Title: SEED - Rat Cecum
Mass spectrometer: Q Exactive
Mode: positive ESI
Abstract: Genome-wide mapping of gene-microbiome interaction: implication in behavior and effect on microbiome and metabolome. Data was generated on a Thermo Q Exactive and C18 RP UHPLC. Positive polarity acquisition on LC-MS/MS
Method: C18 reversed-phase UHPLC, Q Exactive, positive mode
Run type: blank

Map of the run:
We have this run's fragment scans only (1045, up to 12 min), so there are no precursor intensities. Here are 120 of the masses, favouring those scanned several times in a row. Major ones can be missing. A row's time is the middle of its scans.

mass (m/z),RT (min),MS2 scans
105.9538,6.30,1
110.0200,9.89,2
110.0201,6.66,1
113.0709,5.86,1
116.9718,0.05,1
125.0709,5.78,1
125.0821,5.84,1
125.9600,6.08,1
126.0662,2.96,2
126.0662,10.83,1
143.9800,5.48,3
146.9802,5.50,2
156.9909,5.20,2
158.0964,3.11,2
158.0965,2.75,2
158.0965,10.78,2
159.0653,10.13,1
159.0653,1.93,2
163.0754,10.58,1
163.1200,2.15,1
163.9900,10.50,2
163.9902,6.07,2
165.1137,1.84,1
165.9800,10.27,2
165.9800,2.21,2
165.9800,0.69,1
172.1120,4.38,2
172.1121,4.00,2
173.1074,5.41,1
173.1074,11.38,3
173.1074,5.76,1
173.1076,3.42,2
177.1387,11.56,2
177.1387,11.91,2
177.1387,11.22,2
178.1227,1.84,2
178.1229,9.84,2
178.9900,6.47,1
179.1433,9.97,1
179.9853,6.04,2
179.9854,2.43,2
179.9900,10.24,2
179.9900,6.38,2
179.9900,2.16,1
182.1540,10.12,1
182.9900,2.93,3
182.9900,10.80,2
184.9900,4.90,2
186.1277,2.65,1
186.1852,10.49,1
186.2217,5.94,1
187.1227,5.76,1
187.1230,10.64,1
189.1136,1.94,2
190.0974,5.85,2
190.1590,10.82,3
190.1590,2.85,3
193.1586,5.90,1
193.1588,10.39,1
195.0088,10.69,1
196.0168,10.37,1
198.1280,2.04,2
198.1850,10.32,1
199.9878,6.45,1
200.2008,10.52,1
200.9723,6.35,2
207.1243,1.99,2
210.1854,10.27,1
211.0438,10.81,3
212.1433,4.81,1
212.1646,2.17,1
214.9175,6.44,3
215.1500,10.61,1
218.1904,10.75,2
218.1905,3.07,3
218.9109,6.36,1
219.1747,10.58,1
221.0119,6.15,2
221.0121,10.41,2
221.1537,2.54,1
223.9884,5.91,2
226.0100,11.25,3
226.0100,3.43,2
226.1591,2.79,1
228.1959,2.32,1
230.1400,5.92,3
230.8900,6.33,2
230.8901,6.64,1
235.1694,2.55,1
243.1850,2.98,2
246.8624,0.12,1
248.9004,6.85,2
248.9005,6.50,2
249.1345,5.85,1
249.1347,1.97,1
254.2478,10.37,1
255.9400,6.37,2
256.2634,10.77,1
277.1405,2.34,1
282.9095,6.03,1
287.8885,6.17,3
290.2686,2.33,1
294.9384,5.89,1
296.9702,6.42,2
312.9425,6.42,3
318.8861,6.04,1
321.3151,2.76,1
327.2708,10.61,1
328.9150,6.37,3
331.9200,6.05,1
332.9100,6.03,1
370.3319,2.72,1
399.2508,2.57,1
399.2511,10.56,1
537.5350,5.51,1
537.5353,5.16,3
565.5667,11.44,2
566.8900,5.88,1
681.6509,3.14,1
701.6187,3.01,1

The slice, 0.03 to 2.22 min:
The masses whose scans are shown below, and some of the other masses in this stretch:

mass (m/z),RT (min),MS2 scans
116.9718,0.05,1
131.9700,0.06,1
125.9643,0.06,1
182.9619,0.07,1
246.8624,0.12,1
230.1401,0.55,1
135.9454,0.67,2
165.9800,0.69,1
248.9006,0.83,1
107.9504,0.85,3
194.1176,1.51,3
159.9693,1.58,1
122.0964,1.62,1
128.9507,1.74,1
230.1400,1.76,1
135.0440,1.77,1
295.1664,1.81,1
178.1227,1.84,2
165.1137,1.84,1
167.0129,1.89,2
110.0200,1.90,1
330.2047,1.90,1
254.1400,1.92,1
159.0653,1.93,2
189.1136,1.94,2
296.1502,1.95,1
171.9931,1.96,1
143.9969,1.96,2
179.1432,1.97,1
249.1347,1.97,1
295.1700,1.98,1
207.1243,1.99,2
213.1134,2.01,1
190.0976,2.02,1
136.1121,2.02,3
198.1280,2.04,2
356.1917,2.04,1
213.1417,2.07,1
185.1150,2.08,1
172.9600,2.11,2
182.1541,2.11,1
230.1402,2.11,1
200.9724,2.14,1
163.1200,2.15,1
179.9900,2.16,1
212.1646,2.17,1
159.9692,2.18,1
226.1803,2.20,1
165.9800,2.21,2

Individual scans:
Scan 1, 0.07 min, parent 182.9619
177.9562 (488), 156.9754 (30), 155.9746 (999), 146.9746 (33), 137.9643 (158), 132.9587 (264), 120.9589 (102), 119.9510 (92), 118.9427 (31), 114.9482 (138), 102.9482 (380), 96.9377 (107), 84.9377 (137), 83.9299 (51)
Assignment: Likely inorganic or metal-containing ion.

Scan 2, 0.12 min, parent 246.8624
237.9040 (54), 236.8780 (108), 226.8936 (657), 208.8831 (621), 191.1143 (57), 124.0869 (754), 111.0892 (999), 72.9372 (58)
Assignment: Likely inorganic or metal-containing ion.

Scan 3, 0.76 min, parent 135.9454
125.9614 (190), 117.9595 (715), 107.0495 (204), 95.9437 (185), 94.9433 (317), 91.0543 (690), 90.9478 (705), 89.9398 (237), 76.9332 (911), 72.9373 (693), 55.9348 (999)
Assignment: Likely inorganic or metal-containing ion.

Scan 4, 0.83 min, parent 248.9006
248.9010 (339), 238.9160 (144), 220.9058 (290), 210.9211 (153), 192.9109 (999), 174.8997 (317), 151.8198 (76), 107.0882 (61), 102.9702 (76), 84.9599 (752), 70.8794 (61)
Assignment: Likely inorganic or metal-containing ion.

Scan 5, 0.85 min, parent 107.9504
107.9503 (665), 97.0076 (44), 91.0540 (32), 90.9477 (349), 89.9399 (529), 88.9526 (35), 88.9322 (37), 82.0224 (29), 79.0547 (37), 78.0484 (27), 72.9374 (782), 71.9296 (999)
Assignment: Likely inorganic or metal-containing ion.

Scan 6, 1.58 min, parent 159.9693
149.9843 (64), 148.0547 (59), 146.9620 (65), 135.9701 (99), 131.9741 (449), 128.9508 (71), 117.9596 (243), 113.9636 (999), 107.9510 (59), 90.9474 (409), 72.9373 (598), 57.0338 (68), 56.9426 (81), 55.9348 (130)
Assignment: Likely inorganic or metal-containing ion.

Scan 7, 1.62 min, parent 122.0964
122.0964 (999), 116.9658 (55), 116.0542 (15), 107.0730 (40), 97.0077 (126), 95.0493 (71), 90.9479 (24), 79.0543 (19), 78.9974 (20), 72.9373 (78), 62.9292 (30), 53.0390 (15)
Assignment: Tentative composition C8H12N+.

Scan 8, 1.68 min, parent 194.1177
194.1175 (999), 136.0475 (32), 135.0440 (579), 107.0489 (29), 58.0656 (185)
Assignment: Tentatively (4-carboxyphenyl)methyl-trimethylazanium, C[N+](C)(C)Cc1ccc(C(=O)O)cc1 or a related isomer (C11H16NO2, [M]+).
Annotated peaks:
- 58.0656 C3H8N+
- 107.0489 C7H7O+ (C4H9NO lost)
- 135.0440 C8H7O2+ (C3H9N lost)
- 194.1175 C11H16NO2+ (precursor)
Ranked candidates for C11H16NO2 [M]+:
- (4-carboxyphenyl)methyl-trimethylazanium, C[N+](C)(C)Cc1ccc(C(=O)O)cc1, p=35%
- (3-carboxyphenyl)methyl-trimethylazanium, C[N+](C)(C)Cc1cccc(C(=O)O)c1, p=6%
- something else, p=59%

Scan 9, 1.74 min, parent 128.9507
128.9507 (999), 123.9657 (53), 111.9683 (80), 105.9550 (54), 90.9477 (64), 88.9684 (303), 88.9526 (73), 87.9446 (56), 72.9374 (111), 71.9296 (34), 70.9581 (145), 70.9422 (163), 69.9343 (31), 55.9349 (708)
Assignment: Likely inorganic or metal-containing ion.

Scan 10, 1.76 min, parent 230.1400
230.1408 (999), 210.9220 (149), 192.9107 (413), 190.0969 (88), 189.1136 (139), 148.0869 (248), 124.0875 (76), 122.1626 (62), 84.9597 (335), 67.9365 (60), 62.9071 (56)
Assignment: Tentative composition C12H16N5+.

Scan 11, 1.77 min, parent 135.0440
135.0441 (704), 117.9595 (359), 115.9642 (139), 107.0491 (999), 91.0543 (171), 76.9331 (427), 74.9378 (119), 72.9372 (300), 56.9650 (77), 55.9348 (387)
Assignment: Composition C8H7O2+; not identified further.

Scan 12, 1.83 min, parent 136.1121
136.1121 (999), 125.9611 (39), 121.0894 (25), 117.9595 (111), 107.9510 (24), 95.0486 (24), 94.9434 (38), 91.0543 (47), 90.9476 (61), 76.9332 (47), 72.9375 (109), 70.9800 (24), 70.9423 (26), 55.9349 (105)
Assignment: Tentative composition C9H14N+.

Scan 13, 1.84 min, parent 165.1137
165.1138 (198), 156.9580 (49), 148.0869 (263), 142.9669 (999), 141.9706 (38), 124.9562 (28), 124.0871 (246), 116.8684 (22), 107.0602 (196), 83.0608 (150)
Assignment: Composition C8H13N4+; not identified further.

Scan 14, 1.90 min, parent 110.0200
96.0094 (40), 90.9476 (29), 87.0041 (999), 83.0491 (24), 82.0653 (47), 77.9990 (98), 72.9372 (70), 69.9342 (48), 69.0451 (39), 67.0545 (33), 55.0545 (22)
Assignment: Likely inorganic or metal-containing ion. A better scan would help confirm this.

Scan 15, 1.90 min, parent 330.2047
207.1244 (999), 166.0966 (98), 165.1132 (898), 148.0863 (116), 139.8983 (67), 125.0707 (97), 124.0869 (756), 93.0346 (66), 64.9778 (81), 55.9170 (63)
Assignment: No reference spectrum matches. Formula: undetermined.

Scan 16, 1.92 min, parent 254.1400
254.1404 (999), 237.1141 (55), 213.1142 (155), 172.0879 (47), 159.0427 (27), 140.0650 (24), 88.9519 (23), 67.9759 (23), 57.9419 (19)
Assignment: Tentative composition C14H16N5+.
Annotated peaks:
- 213.1142 C12H13N4+ (C2H3N lost)
- 237.1141 C14H13N4+ (NH3 lost)
- 254.1404 C14H16N5+ (precursor)

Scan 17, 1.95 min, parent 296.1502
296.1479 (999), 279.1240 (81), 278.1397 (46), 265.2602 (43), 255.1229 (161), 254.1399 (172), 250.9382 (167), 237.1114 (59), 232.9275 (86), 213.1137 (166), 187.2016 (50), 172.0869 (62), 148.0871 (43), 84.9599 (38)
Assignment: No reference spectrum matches. Formula: undetermined. Mass differences fit NH3 to 279.1240, H2O to 278.1397, C2H2O to 254.1399.

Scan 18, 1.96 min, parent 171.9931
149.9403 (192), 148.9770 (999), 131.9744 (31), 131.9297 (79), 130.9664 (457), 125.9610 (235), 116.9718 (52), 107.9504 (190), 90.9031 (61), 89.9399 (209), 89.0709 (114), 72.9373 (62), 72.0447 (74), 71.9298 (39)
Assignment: Likely inorganic or metal-containing ion.

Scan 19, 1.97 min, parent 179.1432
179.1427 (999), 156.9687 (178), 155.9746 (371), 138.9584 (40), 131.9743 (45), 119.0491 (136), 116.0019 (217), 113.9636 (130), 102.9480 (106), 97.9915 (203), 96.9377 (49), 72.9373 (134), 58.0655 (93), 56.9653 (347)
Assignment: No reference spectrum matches. Formula: undetermined.

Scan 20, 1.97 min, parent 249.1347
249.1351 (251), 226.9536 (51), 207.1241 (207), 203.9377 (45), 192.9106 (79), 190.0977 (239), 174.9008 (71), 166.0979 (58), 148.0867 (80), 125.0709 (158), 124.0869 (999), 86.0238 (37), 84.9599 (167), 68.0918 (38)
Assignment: Tentative composition C12H17N4O2+.
Annotated peaks:
- 124.0869 C6H10N3+
- 125.0709 C6H9N2O+
- 148.0867 C8H10N3+
- 166.0979 C8H12N3O+ (C4H5NO lost)
- 190.0977 C10H12N3O+ (C2H5NO lost)
- 207.1241 C10H15N4O+ (C2H2O lost)
- 249.1351 C12H17N4O2+ (precursor)

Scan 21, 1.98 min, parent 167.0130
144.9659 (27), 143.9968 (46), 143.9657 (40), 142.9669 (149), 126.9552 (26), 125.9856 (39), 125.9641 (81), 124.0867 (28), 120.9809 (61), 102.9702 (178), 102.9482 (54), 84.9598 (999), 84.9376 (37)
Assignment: Likely inorganic or metal-containing ion.

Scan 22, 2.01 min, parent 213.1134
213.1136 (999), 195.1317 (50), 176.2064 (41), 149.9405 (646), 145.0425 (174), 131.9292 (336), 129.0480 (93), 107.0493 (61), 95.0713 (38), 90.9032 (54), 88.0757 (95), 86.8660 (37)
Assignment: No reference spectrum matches. Formula: undetermined.

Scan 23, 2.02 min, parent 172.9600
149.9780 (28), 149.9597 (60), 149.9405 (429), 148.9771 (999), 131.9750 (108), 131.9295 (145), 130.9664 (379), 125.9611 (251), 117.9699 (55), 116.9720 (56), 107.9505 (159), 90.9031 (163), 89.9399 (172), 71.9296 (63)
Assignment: Likely inorganic or metal-containing ion.

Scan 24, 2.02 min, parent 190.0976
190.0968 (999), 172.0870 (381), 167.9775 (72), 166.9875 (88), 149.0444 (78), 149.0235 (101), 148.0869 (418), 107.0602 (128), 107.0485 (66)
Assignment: Ion C10H12N3O+, likely [M+H]+ of C10H11N3O; structure open.
Annotated peaks:
- 107.0485 C7H7O+ (C3H5N3 lost)
- 107.0602 C6H7N2+ (C4H5NO lost)
- 148.0869 C8H10N3+ (C2H2O lost)
- 172.0870 C10H10N3+ (H2O lost)
- 190.0968 C10H12N3O+ (precursor)
Ranked candidates for C10H11N3O [M+H]+:
- 2-(4-aminophenyl)-5-methyl-4H-pyrazol-3-one, CC1=NN(c2ccc(N)cc2)C(=O)C1, p=10%
- something else, p=90%

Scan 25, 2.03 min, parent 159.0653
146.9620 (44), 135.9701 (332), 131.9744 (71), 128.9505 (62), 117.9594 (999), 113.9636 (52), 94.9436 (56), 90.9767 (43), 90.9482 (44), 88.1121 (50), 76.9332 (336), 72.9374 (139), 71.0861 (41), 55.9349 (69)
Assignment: Likely inorganic or metal-containing ion.

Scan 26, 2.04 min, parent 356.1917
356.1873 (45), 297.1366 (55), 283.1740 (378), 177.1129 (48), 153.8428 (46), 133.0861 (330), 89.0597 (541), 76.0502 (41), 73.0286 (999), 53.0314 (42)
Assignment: Ion C14H30NO9+, likely [M+NH4]+ of C14H26O9; structure open.
Annotated peaks:
- 73.0286 C3H5O2+
- 89.0597 C4H9O2+
- 133.0861 C6H13O3+
- 177.1129 C8H17O4+
- 283.1740 C12H27O7+ (C2H3NO2 lost)
- 356.1873 C14H30NO9+ (precursor)
Ranked candidates for C14H26O9 [M+NH4]+:
- O=C(O)CCOCCOCCOCCOCCOCCC(=O)O, p=18%
- O=COCCOCCOCCOCCOCCOCCOC=O (in silico), p=6%
- something else, p=76%

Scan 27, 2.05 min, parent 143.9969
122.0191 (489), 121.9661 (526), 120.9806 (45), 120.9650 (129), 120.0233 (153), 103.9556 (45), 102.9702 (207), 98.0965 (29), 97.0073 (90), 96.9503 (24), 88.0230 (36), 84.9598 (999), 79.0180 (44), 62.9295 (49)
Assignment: Likely inorganic or metal-containing ion. A better scan would help confirm this.

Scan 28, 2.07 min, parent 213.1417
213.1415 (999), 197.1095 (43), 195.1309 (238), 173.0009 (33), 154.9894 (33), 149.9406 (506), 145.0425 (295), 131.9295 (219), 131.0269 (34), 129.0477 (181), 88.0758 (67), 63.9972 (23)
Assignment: Likely inorganic or metal-containing ion. A better scan would help confirm this.

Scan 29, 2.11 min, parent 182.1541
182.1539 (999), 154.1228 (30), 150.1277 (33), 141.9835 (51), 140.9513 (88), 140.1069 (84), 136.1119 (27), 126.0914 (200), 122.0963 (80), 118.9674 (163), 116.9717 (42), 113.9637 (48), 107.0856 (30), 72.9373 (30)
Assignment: Composition C11H20NO+; not identified further. A better scan would help confirm this.
Annotated peaks:
- 107.0856 C8H11+ (C3H9NO lost)
- 122.0963 C8H12N+ (C3H8O lost)
- 126.0914 C7H12NO+ (C4H8 lost)
- 136.1119 C9H14N+ (C2H6O lost)
- 140.1069 C8H14NO+ (C3H6 lost)
- 150.1277 C10H16N+ (CH4O lost)
- 154.1228 C9H16NO+ (C2H4 lost)
- 182.1539 C11H20NO+ (precursor)

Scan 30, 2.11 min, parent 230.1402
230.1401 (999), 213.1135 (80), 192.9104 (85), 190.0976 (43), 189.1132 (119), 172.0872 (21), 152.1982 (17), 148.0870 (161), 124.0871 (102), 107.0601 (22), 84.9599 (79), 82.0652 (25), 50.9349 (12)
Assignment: Tentative composition C12H16N5+.
Annotated peaks:
- 82.0652 C5H8N+
- 107.0601 C6H7N2+
- 124.0871 C6H10N3+
- 148.0870 C8H10N3+ (C4H6N2 lost)
- 172.0872 C10H10N3+ (C2H6N2 lost)
- 189.1132 C10H13N4+ (C2H3N lost)
- 213.1135 C12H13N4+ (NH3 lost)
- 230.1401 C12H16N5+ (precursor)

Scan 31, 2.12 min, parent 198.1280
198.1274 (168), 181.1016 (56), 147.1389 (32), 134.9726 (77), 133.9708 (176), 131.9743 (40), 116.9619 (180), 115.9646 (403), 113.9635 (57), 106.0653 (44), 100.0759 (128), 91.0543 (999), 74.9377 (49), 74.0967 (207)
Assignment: Composition C14H16N+; not identified further.

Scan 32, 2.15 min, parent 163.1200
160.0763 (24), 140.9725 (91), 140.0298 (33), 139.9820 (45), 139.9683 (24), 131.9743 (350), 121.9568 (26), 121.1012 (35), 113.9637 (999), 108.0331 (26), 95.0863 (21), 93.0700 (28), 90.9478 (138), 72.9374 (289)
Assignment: Likely inorganic or metal-containing ion.

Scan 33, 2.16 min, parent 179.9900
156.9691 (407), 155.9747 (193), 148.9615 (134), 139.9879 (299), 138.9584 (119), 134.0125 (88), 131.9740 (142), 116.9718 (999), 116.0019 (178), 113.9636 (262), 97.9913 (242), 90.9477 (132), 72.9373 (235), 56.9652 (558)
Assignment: Likely inorganic or metal-containing ion.

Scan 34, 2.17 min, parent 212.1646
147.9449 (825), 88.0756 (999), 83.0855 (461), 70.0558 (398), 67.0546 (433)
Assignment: Ion C12H22NO2+, likely [M+H]+ of C12H21NO2; structure open.
Annotated peaks:
- 67.0546 C5H7+
- 83.0855 C6H11+
- 88.0756 C4H10NO+
Ranked candidates for C12H21NO2 [M+H]+:
- N-cyclohexyl-N-(3-oxobutan-2-yl)acetamide, CC(=O)C(C)N(C(C)=O)C1CCCCC1, p=15%
- something else, p=85%

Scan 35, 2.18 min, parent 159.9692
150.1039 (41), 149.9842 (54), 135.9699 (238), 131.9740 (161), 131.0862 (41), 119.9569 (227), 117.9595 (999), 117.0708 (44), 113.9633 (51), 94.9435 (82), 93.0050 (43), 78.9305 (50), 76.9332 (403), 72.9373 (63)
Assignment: Likely inorganic or metal-containing ion.

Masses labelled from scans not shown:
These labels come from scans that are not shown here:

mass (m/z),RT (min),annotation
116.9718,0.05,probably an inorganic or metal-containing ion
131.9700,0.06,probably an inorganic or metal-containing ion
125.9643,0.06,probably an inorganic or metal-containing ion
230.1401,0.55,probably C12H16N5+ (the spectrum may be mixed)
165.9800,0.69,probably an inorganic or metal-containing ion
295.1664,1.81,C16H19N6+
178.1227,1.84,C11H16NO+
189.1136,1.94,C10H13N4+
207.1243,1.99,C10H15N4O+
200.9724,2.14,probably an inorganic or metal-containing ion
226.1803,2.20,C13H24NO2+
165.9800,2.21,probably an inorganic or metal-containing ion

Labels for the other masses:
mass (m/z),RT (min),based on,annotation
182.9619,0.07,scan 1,probably an inorganic or metal-containing ion
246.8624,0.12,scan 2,probably an inorganic or metal-containing ion
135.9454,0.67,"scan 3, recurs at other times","probably an inorganic or metal-containing ion (perhaps background, or a peak's tail)"
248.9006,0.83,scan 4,probably an inorganic or metal-containing ion
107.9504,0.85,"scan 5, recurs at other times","probably an inorganic or metal-containing ion (perhaps background, or a peak's tail)"
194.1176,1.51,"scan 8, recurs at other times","tentatively (4-carboxyphenyl)methyl-trimethylazanium or an isomer, C11H16NO2 [M]+, usually a lab contaminant (perhaps background, or a peak's tail)"
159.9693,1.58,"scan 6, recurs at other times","probably an inorganic or metal-containing ion (perhaps background, or a peak's tail)"
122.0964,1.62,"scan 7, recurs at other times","tentatively C8H12N+ (perhaps background, or a peak's tail)"
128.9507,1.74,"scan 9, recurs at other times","probably an inorganic or metal-containing ion (perhaps background, or a peak's tail)"
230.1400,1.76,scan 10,tentatively C12H16N5+
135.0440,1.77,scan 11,probably C8H7O2+
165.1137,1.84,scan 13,probably C8H13N4+
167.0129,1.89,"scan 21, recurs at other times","probably an inorganic or metal-containing ion (perhaps background, or a peak's tail)"
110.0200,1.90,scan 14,probably an inorganic or metal-containing ion
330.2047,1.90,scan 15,no label
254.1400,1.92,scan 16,tentatively C14H16N5+
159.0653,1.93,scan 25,probably an inorganic or metal-containing ion
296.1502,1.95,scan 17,no label
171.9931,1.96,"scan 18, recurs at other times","probably an inorganic or metal-containing ion (perhaps background, or a peak's tail)"
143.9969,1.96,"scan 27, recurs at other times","probably an inorganic or metal-containing ion (perhaps background, or a peak's tail)"
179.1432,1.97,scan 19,no label
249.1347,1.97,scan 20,tentatively C12H17N4O2+
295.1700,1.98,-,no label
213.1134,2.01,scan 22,no label
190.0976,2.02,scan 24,probably C10H11N3O [M+H]+
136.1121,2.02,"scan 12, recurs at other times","tentatively C9H14N+ (perhaps background, or a peak's tail)"
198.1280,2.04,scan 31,probably C14H16N+
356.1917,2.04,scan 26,probably C14H26O9 [M+NH4]+
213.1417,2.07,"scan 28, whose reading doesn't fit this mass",no label
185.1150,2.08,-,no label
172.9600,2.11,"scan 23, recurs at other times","probably an inorganic or metal-containing ion (perhaps background, or a peak's tail)"
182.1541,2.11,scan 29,probably C11H20NO+
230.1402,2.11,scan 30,tentatively C12H16N5+
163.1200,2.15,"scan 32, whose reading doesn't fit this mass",no label
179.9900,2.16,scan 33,probably an inorganic or metal-containing ion
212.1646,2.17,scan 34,probably C12H21NO2 [M+H]+
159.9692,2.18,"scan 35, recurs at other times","probably an inorganic or metal-containing ion (perhaps background, or a peak's tail)"